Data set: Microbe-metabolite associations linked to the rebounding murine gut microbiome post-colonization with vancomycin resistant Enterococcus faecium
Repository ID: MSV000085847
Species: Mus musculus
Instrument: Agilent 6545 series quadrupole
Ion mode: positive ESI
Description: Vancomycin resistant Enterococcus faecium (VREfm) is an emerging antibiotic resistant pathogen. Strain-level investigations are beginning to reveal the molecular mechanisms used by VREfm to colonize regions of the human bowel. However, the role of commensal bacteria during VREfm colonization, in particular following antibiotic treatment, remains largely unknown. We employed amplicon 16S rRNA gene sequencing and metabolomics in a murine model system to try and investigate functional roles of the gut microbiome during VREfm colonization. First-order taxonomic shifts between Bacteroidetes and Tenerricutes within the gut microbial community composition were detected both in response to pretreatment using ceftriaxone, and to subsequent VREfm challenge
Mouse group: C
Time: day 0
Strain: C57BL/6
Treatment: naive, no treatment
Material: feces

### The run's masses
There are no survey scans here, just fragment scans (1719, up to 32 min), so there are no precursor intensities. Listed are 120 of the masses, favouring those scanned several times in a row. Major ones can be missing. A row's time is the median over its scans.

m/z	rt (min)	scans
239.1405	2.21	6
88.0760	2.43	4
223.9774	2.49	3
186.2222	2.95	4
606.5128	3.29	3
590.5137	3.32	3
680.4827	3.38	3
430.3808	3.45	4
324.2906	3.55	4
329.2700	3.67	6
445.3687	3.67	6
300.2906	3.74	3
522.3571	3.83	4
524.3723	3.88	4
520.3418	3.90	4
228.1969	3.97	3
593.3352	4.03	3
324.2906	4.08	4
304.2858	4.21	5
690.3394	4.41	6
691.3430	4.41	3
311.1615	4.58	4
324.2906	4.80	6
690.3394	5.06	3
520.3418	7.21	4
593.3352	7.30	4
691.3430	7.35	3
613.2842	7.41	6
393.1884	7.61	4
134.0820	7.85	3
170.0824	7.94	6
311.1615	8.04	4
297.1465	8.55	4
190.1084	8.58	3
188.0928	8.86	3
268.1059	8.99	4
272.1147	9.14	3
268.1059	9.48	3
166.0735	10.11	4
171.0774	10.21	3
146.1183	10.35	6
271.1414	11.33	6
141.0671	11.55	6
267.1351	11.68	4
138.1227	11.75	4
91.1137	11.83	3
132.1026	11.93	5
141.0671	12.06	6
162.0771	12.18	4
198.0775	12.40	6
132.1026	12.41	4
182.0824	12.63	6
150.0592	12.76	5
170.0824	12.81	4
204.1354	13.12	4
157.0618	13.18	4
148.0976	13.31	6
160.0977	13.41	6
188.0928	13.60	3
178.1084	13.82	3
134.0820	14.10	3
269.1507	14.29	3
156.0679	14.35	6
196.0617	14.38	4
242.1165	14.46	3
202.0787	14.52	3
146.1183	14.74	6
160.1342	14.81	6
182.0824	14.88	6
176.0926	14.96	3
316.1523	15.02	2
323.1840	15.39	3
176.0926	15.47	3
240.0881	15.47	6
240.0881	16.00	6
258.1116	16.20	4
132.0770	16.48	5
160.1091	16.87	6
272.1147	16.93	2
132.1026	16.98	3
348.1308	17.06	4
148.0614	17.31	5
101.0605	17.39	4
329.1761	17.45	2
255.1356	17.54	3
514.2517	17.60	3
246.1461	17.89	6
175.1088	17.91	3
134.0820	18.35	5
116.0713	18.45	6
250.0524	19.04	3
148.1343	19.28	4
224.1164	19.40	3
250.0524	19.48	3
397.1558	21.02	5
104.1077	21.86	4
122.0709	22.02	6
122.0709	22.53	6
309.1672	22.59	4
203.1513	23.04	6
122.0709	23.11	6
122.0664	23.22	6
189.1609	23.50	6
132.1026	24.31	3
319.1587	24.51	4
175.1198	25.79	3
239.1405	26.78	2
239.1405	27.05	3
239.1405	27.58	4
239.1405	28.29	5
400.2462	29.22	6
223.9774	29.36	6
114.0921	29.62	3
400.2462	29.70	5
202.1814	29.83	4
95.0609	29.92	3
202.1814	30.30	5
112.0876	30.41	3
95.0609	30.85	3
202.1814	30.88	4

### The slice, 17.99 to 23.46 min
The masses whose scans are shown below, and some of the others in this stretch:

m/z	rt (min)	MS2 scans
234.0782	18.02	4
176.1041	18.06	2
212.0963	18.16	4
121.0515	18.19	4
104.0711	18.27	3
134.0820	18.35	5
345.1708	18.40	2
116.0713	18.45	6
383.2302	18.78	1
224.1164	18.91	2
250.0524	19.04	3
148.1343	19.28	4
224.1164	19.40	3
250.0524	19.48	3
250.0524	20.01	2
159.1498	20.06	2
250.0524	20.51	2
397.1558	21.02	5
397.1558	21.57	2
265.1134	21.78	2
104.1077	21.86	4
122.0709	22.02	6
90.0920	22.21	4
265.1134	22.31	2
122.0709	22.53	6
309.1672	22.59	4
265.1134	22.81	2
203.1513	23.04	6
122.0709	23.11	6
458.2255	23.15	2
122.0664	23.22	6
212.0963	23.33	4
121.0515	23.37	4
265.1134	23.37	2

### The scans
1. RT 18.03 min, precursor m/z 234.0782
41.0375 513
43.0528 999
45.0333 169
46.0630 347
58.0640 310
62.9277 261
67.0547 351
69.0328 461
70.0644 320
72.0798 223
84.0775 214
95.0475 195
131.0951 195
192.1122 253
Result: Ion formula C7H17NNaO4S+; adduct and structure open. Another ion of the same compound would help confirm this.

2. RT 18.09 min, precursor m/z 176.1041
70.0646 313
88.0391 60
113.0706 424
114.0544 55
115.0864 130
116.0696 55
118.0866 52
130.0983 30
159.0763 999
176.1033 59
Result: Putatively Citrulline (C6H13N3O3, [M+H]+): N=C(O)NCCCC(N)C(=O)O. Compound class: Organic acids and derivatives / Carboxylic acids and derivatives.
Peaks:
70.0646 C4H8N+
113.0706 C5H9N2O+ loss of CH5NO2
114.0544 C5H8NO2+ loss of CH6N2O
115.0864 C5H11N2O+ loss of CH3NO2
116.0696 C5H10NO2+ loss of CH4N2O
118.0866 C5H12NO2+ loss of CH2N2O
130.0983 C5H12N3O+ loss of CH2O2
159.0763 C6H11N2O3+ loss of NH3
176.1033 C6H14N3O3+ precursor

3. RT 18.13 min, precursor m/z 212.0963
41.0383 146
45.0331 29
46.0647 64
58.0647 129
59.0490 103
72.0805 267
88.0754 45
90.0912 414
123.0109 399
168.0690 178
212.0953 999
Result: Ion formula C7H18NO4S+; adduct and structure open. Likely class: Organic sulfonic acids and derivatives.
Peaks:
41.0383 C3H5+
45.0331 C2H5O+
46.0647 C2H8N+
58.0647 C3H8N+
59.0490 C3H7O+
72.0805 C4H10N+
88.0754 C4H10NO+
90.0912 C4H12NO+
123.0109 C3H7O3S+ loss of C4H11NO
168.0690 C5H14NO3S+ loss of C2H4O
212.0953 C7H18NO4S+ precursor

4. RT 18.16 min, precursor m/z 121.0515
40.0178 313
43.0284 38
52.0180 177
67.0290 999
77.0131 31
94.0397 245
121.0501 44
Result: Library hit: Purine; C5H4N4; [M+H]+; c1ncc2nc[nH]c2n1. Belongs to Organoheterocyclic compounds > Imidazopyrimidines.
Peaks:
40.0178 C2H2N+ loss of C3H3N3
52.0180 C3H2N+ loss of C2H3N3
67.0290 C3H3N2+ loss of C2H2N2
94.0397 C4H4N3+ loss of HCN
121.0501 C5H5N4+ precursor

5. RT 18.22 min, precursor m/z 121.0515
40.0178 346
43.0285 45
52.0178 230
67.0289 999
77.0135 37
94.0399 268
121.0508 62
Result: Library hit: Purine; C5H4N4; [M+H]+; c1ncc2nc[nH]c2n1. Belongs to Organoheterocyclic compounds > Imidazopyrimidines.
Peaks:
40.0178 C2H2N+ loss of C3H3N3
52.0178 C3H2N+ loss of C2H3N3
67.0289 C3H3N2+ loss of C2H2N2
94.0399 C4H4N3+ loss of HCN
121.0508 C5H5N4+ precursor

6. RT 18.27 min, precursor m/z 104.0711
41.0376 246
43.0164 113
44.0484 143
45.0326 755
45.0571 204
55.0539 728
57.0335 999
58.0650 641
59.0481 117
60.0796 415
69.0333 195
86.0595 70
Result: Likely formula C4H9NO2 ([M+H]+, ion C4H10NO2+).
Candidates, with the chance of each:
3-aminoisobutanoic acid, CC(CN)C(=O)O as [M+H]+ 0.10
carboxy(trimethyl)azanium, C[N+](C)(C)C(=O)O as [M]+ 0.06
gamma-Aminobutyric acid, NCCCC(=O)O as [M+H]+ 0.04
none of these 0.80
Peaks:
41.0376 C3H5+ loss of CH5NO2
44.0484 C2H6N+ loss of C2H4O2
45.0326 C2H5O+ loss of C2H5NO
57.0335 C3H5O+ loss of CH5NO
58.0650 C3H8N+ loss of CH2O2
59.0481 C3H7O+ loss of CH3NO
69.0333 C4H5O+ loss of H2O + NH3
86.0595 C4H8NO+ loss of H2O

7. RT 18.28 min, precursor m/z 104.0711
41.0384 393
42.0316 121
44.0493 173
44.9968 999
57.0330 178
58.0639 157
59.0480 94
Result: Likely formula C4H9NO2 ([M+H]+, ion C4H10NO2+).
Peaks:
41.0384 C3H5+ loss of CH5NO2
44.0493 C2H6N+ loss of C2H4O2
44.9968 CHO2+ loss of C3H9N
57.0330 C3H5O+ loss of CH5NO

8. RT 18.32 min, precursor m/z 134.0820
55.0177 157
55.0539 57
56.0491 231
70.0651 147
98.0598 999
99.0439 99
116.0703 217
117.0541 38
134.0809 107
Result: Likely formula C5H11NO3 ([M+H]+, ion C5H12NO3+). Likely class: Carboxylic acids and derivatives.
Candidates for C5H11NO3 [M+H]+, with the chance of each:
5-amino-4-hydroxypentanoic acid, NCC(O)CCC(=O)O 0.09
4-amino-5-hydroxypentanoic acid, NC(CO)CCC(=O)O 0.05
none of these 0.86
Peaks:
55.0177 C3H3O+
55.0539 C4H7+ loss of CH5NO3
56.0491 C3H6N+ loss of C2H6O3
70.0651 C4H8N+ loss of CH2O2 + H2O
98.0598 C5H8NO+ loss of 2 H2O
99.0439 C5H7O2+ loss of H2O + NH3
116.0703 C5H10NO2+ loss of H2O
134.0809 C5H12NO3+ precursor

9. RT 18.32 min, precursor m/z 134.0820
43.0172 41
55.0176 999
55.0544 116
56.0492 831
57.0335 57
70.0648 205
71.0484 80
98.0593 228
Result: Ion formula C5H12NO3+; adduct and structure open. Likely class: Carboxylic acids and derivatives.
Peaks:
43.0172 C2H3O+ loss of C3H9NO2
55.0176 C3H3O+
55.0544 C4H7+ loss of CH5NO3
56.0492 C3H6N+ loss of C2H6O3
57.0335 C3H5O+ loss of C2H7NO2
70.0648 C4H8N+ loss of CH2O2 + H2O
71.0484 C4H7O+ loss of CH5NO2
98.0593 C5H8NO+ loss of 2 H2O

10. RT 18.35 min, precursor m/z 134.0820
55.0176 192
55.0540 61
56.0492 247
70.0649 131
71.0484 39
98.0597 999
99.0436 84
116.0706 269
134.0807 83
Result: Likely formula C5H11NO3 ([M+H]+, ion C5H12NO3+). Likely class: Carboxylic acids and derivatives.
Candidates for C5H11NO3 [M+H]+, with the chance of each:
5-amino-4-hydroxypentanoic acid, NCC(O)CCC(=O)O 0.09
4-amino-5-hydroxypentanoic acid, NC(CO)CCC(=O)O 0.05
none of these 0.86
Peaks:
55.0176 C3H3O+
55.0540 C4H7+ loss of CH5NO3
56.0492 C3H6N+ loss of C2H6O3
70.0649 C4H8N+ loss of CH2O2 + H2O
98.0597 C5H8NO+ loss of 2 H2O
99.0436 C5H7O2+ loss of H2O + NH3
116.0706 C5H10NO2+ loss of H2O
134.0807 C5H12NO3+ precursor

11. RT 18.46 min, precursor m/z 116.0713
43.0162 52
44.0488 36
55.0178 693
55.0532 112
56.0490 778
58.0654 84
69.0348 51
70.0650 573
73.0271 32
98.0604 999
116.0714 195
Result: Likely formula C5H9NO2 ([M+H]+, ion C5H10NO2+).
Candidates for C5H9NO2 [M+H]+, with the chance of each:
5-(hydroxymethyl)pyrrolidin-2-one, O=C1CCC(CO)N1 0.07
5-iminopentanoic acid, N=CCCCC(=O)O 0.04
none of these 0.89
Peaks:
55.0178 C3H3O+ loss of C2H7NO
55.0532 C4H7+ loss of CH3NO2
56.0490 C3H6N+ loss of C2H4O2
58.0654 C3H8N+ loss of C2H2O2
70.0650 C4H8N+ loss of CH2O2
98.0604 C5H8NO+ loss of H2O
116.0714 C5H10NO2+ precursor

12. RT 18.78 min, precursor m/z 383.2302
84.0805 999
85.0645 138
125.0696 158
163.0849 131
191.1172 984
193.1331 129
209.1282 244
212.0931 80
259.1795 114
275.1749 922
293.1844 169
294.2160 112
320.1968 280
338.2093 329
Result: Fragments with one fitting formula: 85.0645 C5H9O+, 84.0805 C5H10N+. No formula scored well. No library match.

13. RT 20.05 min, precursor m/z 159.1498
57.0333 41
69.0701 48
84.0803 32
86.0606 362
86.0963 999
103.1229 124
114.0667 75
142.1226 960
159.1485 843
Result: C8H18N2O, seen as [M+H]+. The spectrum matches C3:0 Cadaverine, NCCCCCNC(=O)CC (MSI level 2).
Peaks:
57.0333 C3H5O+
69.0701 C5H9+ loss of C3H10N2O
86.0606 C4H8NO+ loss of C4H11N
86.0963 C5H12N+ loss of C3H7NO
103.1229 C5H15N2+ loss of C3H4O
142.1226 C8H16NO+ loss of NH3
159.1485 C8H19N2O+ precursor

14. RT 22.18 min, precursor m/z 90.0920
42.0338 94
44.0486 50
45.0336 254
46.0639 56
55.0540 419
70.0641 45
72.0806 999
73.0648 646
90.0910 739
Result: Tentatively Dimethylethanolamine, CN(C)CCO (C4H11NO, [M+H]+).
Candidates for C4H11NO [M+H]+, with the chance of each:
Dimethylethanolamine, CN(C)CCO 0.55
3-aminobutan-2-ol, CC(N)C(C)O 0.15
none of these 0.30
Peaks:
42.0338 C2H4N+
44.0486 C2H6N+ loss of C2H6O
45.0336 C2H5O+ loss of C2H7N
55.0540 C4H7+ loss of H2O + NH3
72.0806 C4H10N+ loss of H2O
73.0648 C4H9O+ loss of NH3
90.0910 C4H12NO+ precursor

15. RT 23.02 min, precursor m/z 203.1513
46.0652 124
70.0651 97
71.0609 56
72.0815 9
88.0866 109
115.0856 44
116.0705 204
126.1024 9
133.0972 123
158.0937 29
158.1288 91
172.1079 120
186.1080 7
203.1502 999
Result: [M+H]+, C8H18N4O2, CN=C(NC)NCCCC(N)C(=O)O, Symmetric dimethylarginine [level 2] The spectrum does not separate it from N,N-dimethylarginine (CN(C)C(=N)NCCCC(N)C(=O)O). Class: Organic acids and derivatives / Carboxylic acids and derivatives.
Peaks:
70.0651 C4H8N+
71.0609 C3H7N2+
72.0815 C4H10N+
88.0866 C3H10N3+
115.0856 C5H11N2O+ loss of C3H8N2O
116.0705 C5H10NO2+ loss of C3H9N3
126.1024 C6H12N3+ loss of C2H7NO2
133.0972 C5H13N2O2+ loss of C3H6N2
158.1288 C7H16N3O+ loss of CH3NO
172.1079 C7H14N3O2+ loss of CH5N
203.1502 C8H19N4O2+ precursor

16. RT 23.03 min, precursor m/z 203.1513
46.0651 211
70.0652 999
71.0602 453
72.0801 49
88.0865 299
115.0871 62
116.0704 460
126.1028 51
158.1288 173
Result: Likely formula C8H18N4O2 ([M+H]+, ion C8H19N4O2+). Likely class: Carboxylic acids and derivatives.
Peaks:
46.0651 C2H8N+
70.0652 C4H8N+
71.0602 C3H7N2+
72.0801 C4H10N+
88.0865 C3H10N3+
115.0871 C5H11N2O+ loss of C3H8N2O
116.0704 C5H10NO2+ loss of C3H9N3
126.1028 C6H12N3+ loss of C2H7NO2
158.1288 C7H16N3O+ loss of CH3NO

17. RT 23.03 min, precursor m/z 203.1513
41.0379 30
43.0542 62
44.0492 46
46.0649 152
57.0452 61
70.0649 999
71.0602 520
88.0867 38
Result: Likely formula C8H18N4O2 ([M+H]+, ion C8H19N4O2+). Likely class: Carboxylic acids and derivatives.
Candidates for C8H18N4O2 [M+H]+, with the chance of each:
CN(C)NC=NC(CCCN)C(=O)O 0.07
N,N-dimethylarginine, [H]N=C(NCCCC(N)C(=O)O)N(C)C 0.05
none of these 0.88
Peaks:
43.0542 C3H7+
44.0492 C2H6N+
46.0649 C2H8N+
57.0452 C2H5N2+
70.0649 C4H8N+
71.0602 C3H7N2+

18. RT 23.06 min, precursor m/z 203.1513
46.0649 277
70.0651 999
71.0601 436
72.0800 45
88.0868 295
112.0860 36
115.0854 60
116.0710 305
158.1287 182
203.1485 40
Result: Likely formula C8H18N4O2 ([M+H]+, ion C8H19N4O2+). Likely class: Carboxylic acids and derivatives.
Peaks:
46.0649 C2H8N+
70.0651 C4H8N+
71.0601 C3H7N2+
72.0800 C4H10N+
88.0868 C3H10N3+
116.0710 C5H10NO2+ loss of C3H9N3
158.1287 C7H16N3O+ loss of CH3NO
203.1485 C8H19N4O2+ precursor

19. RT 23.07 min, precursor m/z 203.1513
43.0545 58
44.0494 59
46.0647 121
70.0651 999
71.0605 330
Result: Likely formula C8H18N4O2 ([M+H]+, ion C8H19N4O2+). Likely class: Carboxylic acids and derivatives.
Candidates for C8H18N4O2 [M+H]+, with the chance of each:
CN(C)NC=NC(CCCN)C(=O)O 0.07
N,N-dimethylarginine, [H]N=C(NCCCC(N)C(=O)O)N(C)C 0.05
none of these 0.88
Peaks:
43.0545 C3H7+
44.0494 C2H6N+
46.0647 C2H8N+
70.0651 C4H8N+
71.0605 C3H7N2+

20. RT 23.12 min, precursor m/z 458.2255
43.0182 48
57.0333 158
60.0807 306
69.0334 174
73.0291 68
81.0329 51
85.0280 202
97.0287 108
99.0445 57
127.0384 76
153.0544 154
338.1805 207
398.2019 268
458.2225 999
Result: Formula only (level 4): ion C18H36NO12+; adduct uncertain.
Peaks:
43.0182 C2H3O+
57.0333 C3H5O+
60.0807 C3H10N+
69.0334 C4H5O+
73.0291 C3H5O2+
81.0329 C5H5O+
85.0280 C4H5O2+
97.0287 C5H5O2+
99.0445 C5H7O2+
127.0384 C6H7O3+
153.0544 C8H9O3+
338.1805 C14H28NO8+
398.2019 C16H32NO10+ loss of C2H4O2
458.2225 C18H36NO12+ precursor

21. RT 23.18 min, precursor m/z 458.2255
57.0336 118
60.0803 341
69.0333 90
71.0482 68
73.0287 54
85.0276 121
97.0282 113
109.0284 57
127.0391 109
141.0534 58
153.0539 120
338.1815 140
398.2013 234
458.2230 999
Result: Neutral losses: C2H4O2 to 398.2013. Fragments with one fitting formula: 153.0539 C8H9O3+, 127.0391 C6H7O3+, 109.0284 C6H5O2+, 97.0282 C5H5O2+, 73.0287 C3H5O2+, 69.0333 C4H5O+, 60.0803 C3H10N+, 57.0336 C3H5O+. No formula scored well. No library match.

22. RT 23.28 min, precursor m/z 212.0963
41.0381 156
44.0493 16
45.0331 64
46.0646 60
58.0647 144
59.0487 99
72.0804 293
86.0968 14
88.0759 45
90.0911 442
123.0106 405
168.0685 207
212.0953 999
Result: Ion formula C7H18NO4S+; adduct and structure open. Likely class: Organic sulfonic acids and derivatives.
Peaks:
41.0381 C3H5+
45.0331 C2H5O+
46.0646 C2H8N+
58.0647 C3H8N+
59.0487 C3H7O+
72.0804 C4H10N+
88.0759 C4H10NO+
90.0911 C4H12NO+
123.0106 C3H7O3S+ loss of C4H11NO
168.0685 C5H14NO3S+ loss of C2H4O
212.0953 C7H18NO4S+ precursor

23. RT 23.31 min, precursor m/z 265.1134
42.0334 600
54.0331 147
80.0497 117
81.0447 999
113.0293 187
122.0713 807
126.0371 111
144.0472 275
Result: Level 2: Thiamine | C12H17N4OS | [M]+ | Cc1ncc(C[n+]2csc(CCO)c2C)c(N)n1. (Diazines).
Peaks:
42.0334 C2H4N+
54.0331 C3H4N+
80.0497 C5H6N+
81.0447 C4H5N2+
122.0713 C6H8N3+
126.0371 C6H8NS+
144.0472 C6H10NOS+

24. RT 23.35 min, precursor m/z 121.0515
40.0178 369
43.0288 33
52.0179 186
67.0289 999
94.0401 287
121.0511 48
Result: Neutral formula C5H4N4 ([M+H]+); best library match Purine, SMILES c1ncc2nc[nH]c2n1. Belongs to Imidazopyrimidines.
Peaks:
40.0178 C2H2N+ loss of C3H3N3
52.0179 C3H2N+ loss of C2H3N3
67.0289 C3H3N2+ loss of C2H2N2
94.0401 C4H4N3+ loss of HCN
121.0511 C5H5N4+ precursor

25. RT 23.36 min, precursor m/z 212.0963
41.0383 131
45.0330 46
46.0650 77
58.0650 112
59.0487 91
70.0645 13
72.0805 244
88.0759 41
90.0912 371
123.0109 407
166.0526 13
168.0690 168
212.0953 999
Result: Ion formula C7H18NO4S+; adduct and structure open. Likely class: Organic sulfonic acids and derivatives.
Peaks:
41.0383 C3H5+
45.0330 C2H5O+
46.0650 C2H8N+
58.0650 C3H8N+
59.0487 C3H7O+
72.0805 C4H10N+
88.0759 C4H10NO+
90.0912 C4H12NO+
123.0109 C3H7O3S+ loss of C4H11NO
168.0690 C5H14NO3S+ loss of C2H4O
212.0953 C7H18NO4S+ precursor

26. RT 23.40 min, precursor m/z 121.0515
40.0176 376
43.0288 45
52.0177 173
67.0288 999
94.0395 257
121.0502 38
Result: C5H4N4, seen as [M+H]+. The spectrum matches Purine, c1ncc2nc[nH]c2n1 (MSI level 2). Class: Imidazopyrimidines.
Peaks:
40.0176 C2H2N+ loss of C3H3N3
52.0177 C3H2N+ loss of C2H3N3
67.0288 C3H3N2+ loss of C2H2N2
94.0395 C4H4N3+ loss of HCN
121.0502 C5H5N4+ precursor

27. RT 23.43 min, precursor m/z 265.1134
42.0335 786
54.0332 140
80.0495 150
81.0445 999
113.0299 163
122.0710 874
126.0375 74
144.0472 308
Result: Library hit: Thiamine; C12H17N4OS; [M]+; c1(C)c(CCO)sc[n+]1Cc1cnc(C)nc1N. Belongs to Diazines.
Peaks:
42.0335 C2H4N+
54.0332 C3H4N+
80.0495 C5H6N+
81.0445 C4H5N2+
122.0710 C6H8N3+
126.0375 C6H8NS+
144.0472 C6H10NOS+

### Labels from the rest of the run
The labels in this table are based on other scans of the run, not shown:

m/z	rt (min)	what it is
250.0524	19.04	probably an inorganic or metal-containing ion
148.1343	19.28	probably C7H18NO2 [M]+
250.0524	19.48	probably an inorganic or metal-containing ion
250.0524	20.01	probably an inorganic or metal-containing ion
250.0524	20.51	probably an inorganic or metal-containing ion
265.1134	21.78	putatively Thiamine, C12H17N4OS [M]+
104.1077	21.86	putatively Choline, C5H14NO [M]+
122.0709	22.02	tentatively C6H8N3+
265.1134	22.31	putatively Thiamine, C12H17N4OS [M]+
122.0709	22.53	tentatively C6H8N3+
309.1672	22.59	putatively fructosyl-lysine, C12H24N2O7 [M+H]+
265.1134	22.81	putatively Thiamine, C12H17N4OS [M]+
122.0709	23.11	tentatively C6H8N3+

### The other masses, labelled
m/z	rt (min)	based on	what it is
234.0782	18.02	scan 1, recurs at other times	probably C7H17NNaO4S+ (perhaps background, or a peak's tail)
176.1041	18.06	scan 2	putatively Citrulline, C6H13N3O3 [M+H]+
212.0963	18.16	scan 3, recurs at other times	C7H18NO4S+ (perhaps background, or a peak's tail)
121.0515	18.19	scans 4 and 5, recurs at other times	putatively Purine, C5H4N4 [M+H]+ (perhaps background, or a peak's tail)
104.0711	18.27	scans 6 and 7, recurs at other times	probably C4H9NO2 [M+H]+ (perhaps background, or a peak's tail)
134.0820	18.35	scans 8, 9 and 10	probably C5H11NO3 [M+H]+
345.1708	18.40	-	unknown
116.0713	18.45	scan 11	probably C5H9NO2 [M+H]+
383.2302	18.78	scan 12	unknown
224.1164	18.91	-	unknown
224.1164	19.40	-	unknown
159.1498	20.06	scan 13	putatively C3:0 Cadaverine, C8H18N2O [M+H]+
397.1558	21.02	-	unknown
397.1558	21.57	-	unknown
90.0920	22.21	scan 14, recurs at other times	tentatively Dimethylethanolamine, C4H11NO [M+H]+ (perhaps background, or a peak's tail)
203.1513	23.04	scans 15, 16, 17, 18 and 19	putatively Symmetric dimethylarginine or an isomer, C8H18N4O2 [M+H]+
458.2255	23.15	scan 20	C18H36NO12+
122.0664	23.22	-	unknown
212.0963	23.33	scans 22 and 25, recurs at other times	C7H18NO4S+ (perhaps background, or a peak's tail)
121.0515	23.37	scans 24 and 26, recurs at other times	putatively Purine, C5H4N4 [M+H]+ (perhaps background, or a peak's tail)
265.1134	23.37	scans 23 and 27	putatively Thiamine, C12H17N4OS [M]+